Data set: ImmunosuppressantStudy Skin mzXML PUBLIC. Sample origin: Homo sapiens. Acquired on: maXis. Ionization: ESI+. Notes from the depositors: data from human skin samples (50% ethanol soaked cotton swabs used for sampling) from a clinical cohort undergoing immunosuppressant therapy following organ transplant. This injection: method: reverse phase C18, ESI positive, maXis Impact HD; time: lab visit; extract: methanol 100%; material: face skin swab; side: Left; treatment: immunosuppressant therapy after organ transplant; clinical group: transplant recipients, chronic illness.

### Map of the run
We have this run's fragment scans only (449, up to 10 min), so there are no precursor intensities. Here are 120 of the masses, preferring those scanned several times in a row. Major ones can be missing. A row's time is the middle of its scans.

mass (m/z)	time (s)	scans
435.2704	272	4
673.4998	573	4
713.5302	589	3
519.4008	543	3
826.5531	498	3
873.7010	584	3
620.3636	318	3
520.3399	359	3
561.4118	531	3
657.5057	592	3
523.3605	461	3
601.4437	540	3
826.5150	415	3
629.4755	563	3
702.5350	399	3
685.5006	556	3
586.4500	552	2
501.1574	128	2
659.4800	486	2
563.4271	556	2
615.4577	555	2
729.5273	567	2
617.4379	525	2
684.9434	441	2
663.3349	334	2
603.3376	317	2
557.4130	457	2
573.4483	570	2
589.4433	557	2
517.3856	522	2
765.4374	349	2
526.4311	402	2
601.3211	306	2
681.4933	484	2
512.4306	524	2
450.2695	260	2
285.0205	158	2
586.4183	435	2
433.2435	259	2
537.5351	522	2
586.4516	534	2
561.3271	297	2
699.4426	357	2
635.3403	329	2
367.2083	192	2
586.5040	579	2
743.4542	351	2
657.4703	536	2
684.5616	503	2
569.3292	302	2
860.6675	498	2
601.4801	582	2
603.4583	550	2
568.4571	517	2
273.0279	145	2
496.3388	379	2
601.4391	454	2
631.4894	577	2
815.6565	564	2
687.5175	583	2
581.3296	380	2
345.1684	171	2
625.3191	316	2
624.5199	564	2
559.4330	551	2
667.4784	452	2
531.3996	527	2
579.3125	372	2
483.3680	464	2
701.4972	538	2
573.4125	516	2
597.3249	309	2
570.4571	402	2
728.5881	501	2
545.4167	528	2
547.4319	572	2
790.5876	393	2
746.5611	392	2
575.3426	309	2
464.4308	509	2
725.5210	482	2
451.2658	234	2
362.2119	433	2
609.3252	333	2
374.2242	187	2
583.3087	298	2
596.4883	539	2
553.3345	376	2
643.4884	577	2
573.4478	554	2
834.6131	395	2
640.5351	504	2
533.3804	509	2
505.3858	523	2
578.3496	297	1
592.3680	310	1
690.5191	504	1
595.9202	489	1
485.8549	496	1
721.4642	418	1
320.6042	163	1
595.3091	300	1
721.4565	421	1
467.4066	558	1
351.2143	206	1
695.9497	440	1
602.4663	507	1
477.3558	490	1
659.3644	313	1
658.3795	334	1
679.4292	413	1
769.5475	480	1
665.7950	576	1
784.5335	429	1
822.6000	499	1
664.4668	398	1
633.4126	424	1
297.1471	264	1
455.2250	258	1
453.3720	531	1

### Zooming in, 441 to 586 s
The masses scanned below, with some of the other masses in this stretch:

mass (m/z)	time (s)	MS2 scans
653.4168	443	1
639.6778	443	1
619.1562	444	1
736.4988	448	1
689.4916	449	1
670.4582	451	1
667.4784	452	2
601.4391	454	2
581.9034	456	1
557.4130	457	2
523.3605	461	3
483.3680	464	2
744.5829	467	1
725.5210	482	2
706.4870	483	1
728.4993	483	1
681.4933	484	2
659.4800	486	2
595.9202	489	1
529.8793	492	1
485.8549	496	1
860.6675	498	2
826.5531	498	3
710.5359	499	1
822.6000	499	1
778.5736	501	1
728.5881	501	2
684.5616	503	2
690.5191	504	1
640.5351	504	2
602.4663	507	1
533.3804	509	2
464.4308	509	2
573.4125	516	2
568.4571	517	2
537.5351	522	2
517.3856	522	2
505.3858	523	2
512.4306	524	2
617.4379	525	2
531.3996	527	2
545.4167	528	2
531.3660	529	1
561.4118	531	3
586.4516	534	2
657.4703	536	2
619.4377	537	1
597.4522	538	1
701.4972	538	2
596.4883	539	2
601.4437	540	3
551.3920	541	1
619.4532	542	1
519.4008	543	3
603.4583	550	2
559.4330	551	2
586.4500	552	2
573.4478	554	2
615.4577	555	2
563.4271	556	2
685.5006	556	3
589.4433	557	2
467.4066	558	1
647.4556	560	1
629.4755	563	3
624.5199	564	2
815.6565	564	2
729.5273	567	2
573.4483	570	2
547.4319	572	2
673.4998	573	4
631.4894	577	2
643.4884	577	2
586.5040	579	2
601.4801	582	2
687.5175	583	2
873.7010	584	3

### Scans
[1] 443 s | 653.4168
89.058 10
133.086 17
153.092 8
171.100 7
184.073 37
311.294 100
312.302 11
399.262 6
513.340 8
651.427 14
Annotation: No confident formula. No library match.

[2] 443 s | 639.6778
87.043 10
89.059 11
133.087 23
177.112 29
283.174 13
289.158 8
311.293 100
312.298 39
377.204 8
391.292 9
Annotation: By mass alone: 133.087 C6H13O3+, 89.059 C4H9O2+, 87.043 C4H7O2+. No confident formula. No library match.

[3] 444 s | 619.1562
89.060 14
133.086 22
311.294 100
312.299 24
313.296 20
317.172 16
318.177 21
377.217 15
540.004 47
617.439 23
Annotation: By mass alone: 89.060 C4H9O2+. No confident formula. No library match.

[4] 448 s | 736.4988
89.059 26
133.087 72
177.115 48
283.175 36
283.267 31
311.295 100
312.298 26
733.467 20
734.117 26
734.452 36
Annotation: By mass alone: 133.087 C6H13O3+, 89.059 C4H9O2+. No confident formula. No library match.

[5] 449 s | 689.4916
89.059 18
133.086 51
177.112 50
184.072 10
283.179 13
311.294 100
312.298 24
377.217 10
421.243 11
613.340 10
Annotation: Ion formula probably C39H70NaO8+. This spectrum alone may not be enough to confirm it. (p = 0.61).
Fragment ions: 377.217 C18H33O8+; 311.294 C20H39O2+

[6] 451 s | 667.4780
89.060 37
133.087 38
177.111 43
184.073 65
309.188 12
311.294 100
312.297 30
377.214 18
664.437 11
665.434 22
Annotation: By mass alone: 133.087 C6H13O3+, 89.060 C4H9O2+. No confident formula. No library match.

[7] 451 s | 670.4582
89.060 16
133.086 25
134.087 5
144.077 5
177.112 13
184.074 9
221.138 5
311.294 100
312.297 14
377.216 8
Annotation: By mass alone: 89.060 C4H9O2+. No confident formula. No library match.

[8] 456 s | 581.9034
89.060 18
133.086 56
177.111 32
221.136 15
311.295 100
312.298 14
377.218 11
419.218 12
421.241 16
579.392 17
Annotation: By mass alone: 89.060 C4H9O2+. No confident formula. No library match.

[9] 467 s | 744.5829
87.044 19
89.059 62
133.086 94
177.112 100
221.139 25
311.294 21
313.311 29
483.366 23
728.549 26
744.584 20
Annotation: Ion formula probably C38H82NO12+. (p = 0.74). Likely class: Organooxygen compounds.
Fragment ions: 744.584 C38H82NO12+ precursor; 728.549 C37H78NO12+ loss of CH4; 313.311 C20H41O2+; 311.294 C20H39O2+; 221.139 C10H21O5+; 177.112 C8H17O4+; 133.086 C6H13O3+; 89.059 C4H9O2+; 87.044 C4H7O2+

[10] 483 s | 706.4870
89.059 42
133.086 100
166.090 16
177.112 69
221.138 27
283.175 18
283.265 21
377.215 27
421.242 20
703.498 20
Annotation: By mass alone: 89.059 C4H9O2+. No confident formula. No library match.

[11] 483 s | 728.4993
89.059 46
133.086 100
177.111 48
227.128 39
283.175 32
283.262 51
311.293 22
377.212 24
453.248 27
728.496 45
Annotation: By mass alone: 89.059 C4H9O2+. No confident formula. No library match.

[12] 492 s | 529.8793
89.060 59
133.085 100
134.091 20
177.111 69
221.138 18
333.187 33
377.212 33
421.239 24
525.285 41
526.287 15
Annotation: By mass alone: 89.060 C4H9O2+. No confident formula. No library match.

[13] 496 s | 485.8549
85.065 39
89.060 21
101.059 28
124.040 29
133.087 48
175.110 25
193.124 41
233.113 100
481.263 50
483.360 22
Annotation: By mass alone: 133.087 C6H13O3+, 89.060 C4H9O2+. No confident formula. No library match.

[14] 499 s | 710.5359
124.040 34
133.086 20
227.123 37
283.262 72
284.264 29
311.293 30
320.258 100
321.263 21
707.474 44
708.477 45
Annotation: By mass alone: 124.040 C6H6NO2+. No confident formula. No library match.

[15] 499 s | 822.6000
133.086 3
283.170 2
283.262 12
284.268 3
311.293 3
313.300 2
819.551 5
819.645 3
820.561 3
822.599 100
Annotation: Ion formula probably C47H85NO8P+.
Fragment ions: 822.599 C47H85NO8P+ precursor; 311.293 C20H39O2+; 283.262 C18H35O2+; 283.170 C19H23O2+

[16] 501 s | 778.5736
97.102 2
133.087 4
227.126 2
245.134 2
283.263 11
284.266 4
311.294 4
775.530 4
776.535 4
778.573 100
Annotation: By mass alone: 133.087 C6H13O3+, 97.102 C7H13+. No confident formula. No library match.

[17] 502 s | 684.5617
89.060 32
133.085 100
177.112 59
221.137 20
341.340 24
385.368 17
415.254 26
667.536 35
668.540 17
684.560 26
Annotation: Ion C36H78NO10+, likely [M+NH4]+ of C36H74O10; structure open. (p = 0.96).
Fragment ions: 684.560 C36H78NO10+ precursor; 667.536 C36H75O10+ loss of NH3; 415.254 C18H39O10+; 341.340 C22H45O2+
Ranked candidates for C36H74O10 [M+NH4]+: 0.50 CCCCCCCCCCCCCCCCCCOCCOCCOCCOCCOCCOCCOCCOCCOCCO; 0.50 something else

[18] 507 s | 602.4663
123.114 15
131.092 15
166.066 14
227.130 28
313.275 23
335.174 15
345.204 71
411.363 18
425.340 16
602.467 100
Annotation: By mass alone: 166.066 C12H8N+. No confident formula. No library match.

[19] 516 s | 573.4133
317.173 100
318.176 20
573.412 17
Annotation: Ion C33H58NaO6+, likely [M+Na]+ of C33H58O6; structure open. (p = 0.91).
Fragment ions: 573.412 C33H58NaO6+ precursor; 317.173 C17H26NaO4+

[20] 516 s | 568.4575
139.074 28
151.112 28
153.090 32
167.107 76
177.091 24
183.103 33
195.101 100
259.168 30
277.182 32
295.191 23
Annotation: Appears at about the same time as scan 19, and together they fit one molecule, C33H58O6, as [M+Na]+ there and [M+NH4]+ here. The ion is then C33H62NO6+.
Fragment ions: 295.191 C17H27O4+; 277.182 C20H23N+•; 259.168 C17H23O2+; 195.101 C11H15O3+; 177.091 C11H13O2+; 167.107 C10H15O2+; 153.090 C9H13O2+; 151.112 C10H15O+; 139.074 C8H11O2+

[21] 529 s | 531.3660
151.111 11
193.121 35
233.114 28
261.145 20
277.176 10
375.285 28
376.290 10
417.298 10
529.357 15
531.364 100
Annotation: Ion formula probably C30H52NaO6+. (p = 0.76).
Fragment ions: 531.364 C30H52NaO6+ precursor; 375.285 C22H40NaO3+; 277.176 C15H26NaO3+; 261.145 C14H22NaO3+; 233.114 C12H18NaO3+; 193.121 C12H17O2+; 151.111 C10H15O+

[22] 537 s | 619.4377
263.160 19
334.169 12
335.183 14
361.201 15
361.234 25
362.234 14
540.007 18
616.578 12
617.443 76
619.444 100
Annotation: No confident formula. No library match.

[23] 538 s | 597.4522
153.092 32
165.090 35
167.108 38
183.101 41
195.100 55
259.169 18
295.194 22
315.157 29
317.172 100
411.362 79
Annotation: By mass alone: 167.108 C10H15O2+, 153.092 C9H13O2+. No confident formula. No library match.

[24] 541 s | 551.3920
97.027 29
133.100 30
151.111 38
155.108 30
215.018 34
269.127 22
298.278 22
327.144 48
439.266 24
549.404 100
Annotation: Ion formula probably C30H56NaO7+. A better scan would help confirm this.

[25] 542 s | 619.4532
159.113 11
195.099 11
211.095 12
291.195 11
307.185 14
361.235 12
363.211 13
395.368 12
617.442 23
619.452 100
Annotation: No confident formula. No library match.

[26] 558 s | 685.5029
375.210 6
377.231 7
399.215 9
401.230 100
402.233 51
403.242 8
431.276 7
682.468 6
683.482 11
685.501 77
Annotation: Best formula C39H65FN6OS as [M+H]+; not identified further.
Fragment ions: 685.501 C39H66FN6OS+ precursor; 431.276 C27H40FOS+; 402.233 C21H32N5OS+; 401.230 C25H34FOS+; 399.215 C25H32FOS+

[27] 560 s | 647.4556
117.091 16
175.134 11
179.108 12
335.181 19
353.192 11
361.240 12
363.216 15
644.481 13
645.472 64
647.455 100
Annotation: By mass alone: 117.091 C6H13O2+. No confident formula. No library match.

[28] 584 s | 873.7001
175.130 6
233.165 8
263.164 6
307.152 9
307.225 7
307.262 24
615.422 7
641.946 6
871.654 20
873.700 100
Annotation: No confident formula. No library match.

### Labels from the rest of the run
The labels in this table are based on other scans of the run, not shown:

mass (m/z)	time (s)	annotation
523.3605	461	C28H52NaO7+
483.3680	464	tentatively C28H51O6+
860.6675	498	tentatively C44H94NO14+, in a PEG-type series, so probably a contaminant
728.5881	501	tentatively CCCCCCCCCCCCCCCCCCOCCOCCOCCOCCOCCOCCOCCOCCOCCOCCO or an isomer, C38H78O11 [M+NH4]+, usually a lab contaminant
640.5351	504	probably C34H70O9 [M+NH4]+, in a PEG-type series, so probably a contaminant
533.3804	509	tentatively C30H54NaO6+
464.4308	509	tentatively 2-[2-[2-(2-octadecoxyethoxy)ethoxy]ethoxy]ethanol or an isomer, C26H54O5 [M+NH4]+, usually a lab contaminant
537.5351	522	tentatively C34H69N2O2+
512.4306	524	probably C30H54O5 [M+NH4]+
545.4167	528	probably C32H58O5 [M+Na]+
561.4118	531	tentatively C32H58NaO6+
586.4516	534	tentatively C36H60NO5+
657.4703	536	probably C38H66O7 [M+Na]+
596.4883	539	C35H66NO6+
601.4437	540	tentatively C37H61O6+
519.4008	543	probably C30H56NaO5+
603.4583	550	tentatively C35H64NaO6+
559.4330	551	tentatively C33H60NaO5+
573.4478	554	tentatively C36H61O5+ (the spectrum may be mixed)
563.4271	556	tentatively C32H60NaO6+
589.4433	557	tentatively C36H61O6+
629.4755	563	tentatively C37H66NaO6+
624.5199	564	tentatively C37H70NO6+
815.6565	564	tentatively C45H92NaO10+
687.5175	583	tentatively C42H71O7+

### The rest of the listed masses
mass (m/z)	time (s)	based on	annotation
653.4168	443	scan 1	unknown
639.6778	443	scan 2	unknown
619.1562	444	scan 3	unknown
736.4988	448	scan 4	unknown
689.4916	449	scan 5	tentatively C39H70NaO8+
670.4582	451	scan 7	unknown
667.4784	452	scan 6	unknown
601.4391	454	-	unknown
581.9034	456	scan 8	unknown
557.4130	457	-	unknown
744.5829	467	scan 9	tentatively C38H82NO12+
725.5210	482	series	likely an ethoxylated polymer, in a series 44.026 Da apart in neutral mass
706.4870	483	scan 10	unknown
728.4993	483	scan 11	unknown
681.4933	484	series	likely an ethoxylated polymer, in a series 44.026 Da apart in neutral mass
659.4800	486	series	likely an ethoxylated polymer, in a series 44.026 Da apart in neutral mass
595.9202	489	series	likely an ethoxylated polymer, in a series 44.026 Da apart in neutral mass
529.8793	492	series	likely an ethoxylated polymer, in a series 44.026 Da apart in neutral mass
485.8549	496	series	likely an ethoxylated polymer, in a series 44.026 Da apart in neutral mass
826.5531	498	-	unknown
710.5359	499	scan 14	unknown
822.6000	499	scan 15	tentatively C47H85NO8P+
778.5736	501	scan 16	unknown
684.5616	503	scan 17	probably C36H74O10 [M+NH4]+, in a PEG-type series, so probably a contaminant
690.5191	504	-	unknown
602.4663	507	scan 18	unknown
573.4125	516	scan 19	probably C33H58O6 [M+Na]+
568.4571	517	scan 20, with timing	probably [M+NH4]+ of the molecule that gives 573.4125 (C33H58O6)
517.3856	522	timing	probably [M+Na]+ of the molecule that gives 512.4306 (C30H54O5)
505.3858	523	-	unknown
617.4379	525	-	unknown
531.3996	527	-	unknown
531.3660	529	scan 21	tentatively C30H52NaO6+
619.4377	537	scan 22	unknown
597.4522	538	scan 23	unknown
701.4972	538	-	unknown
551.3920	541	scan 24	tentatively C30H56NaO7+
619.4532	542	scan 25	unknown
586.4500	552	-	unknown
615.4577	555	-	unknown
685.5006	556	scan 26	probably C39H65FN6OS [M+H]+
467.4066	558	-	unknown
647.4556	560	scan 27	unknown
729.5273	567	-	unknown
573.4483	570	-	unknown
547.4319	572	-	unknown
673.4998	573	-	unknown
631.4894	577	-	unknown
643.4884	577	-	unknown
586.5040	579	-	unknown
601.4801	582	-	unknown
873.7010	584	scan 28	unknown

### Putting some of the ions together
- At 516 s, 2 masses probably come from one molecule, C33H58O6: 573.4125 [M+Na]+ and 568.4571 [M+NH4]+.
- At 524 s, 2 masses probably come from one molecule, C30H54O5: 512.4306 [M+NH4]+ and 517.3856 [M+Na]+.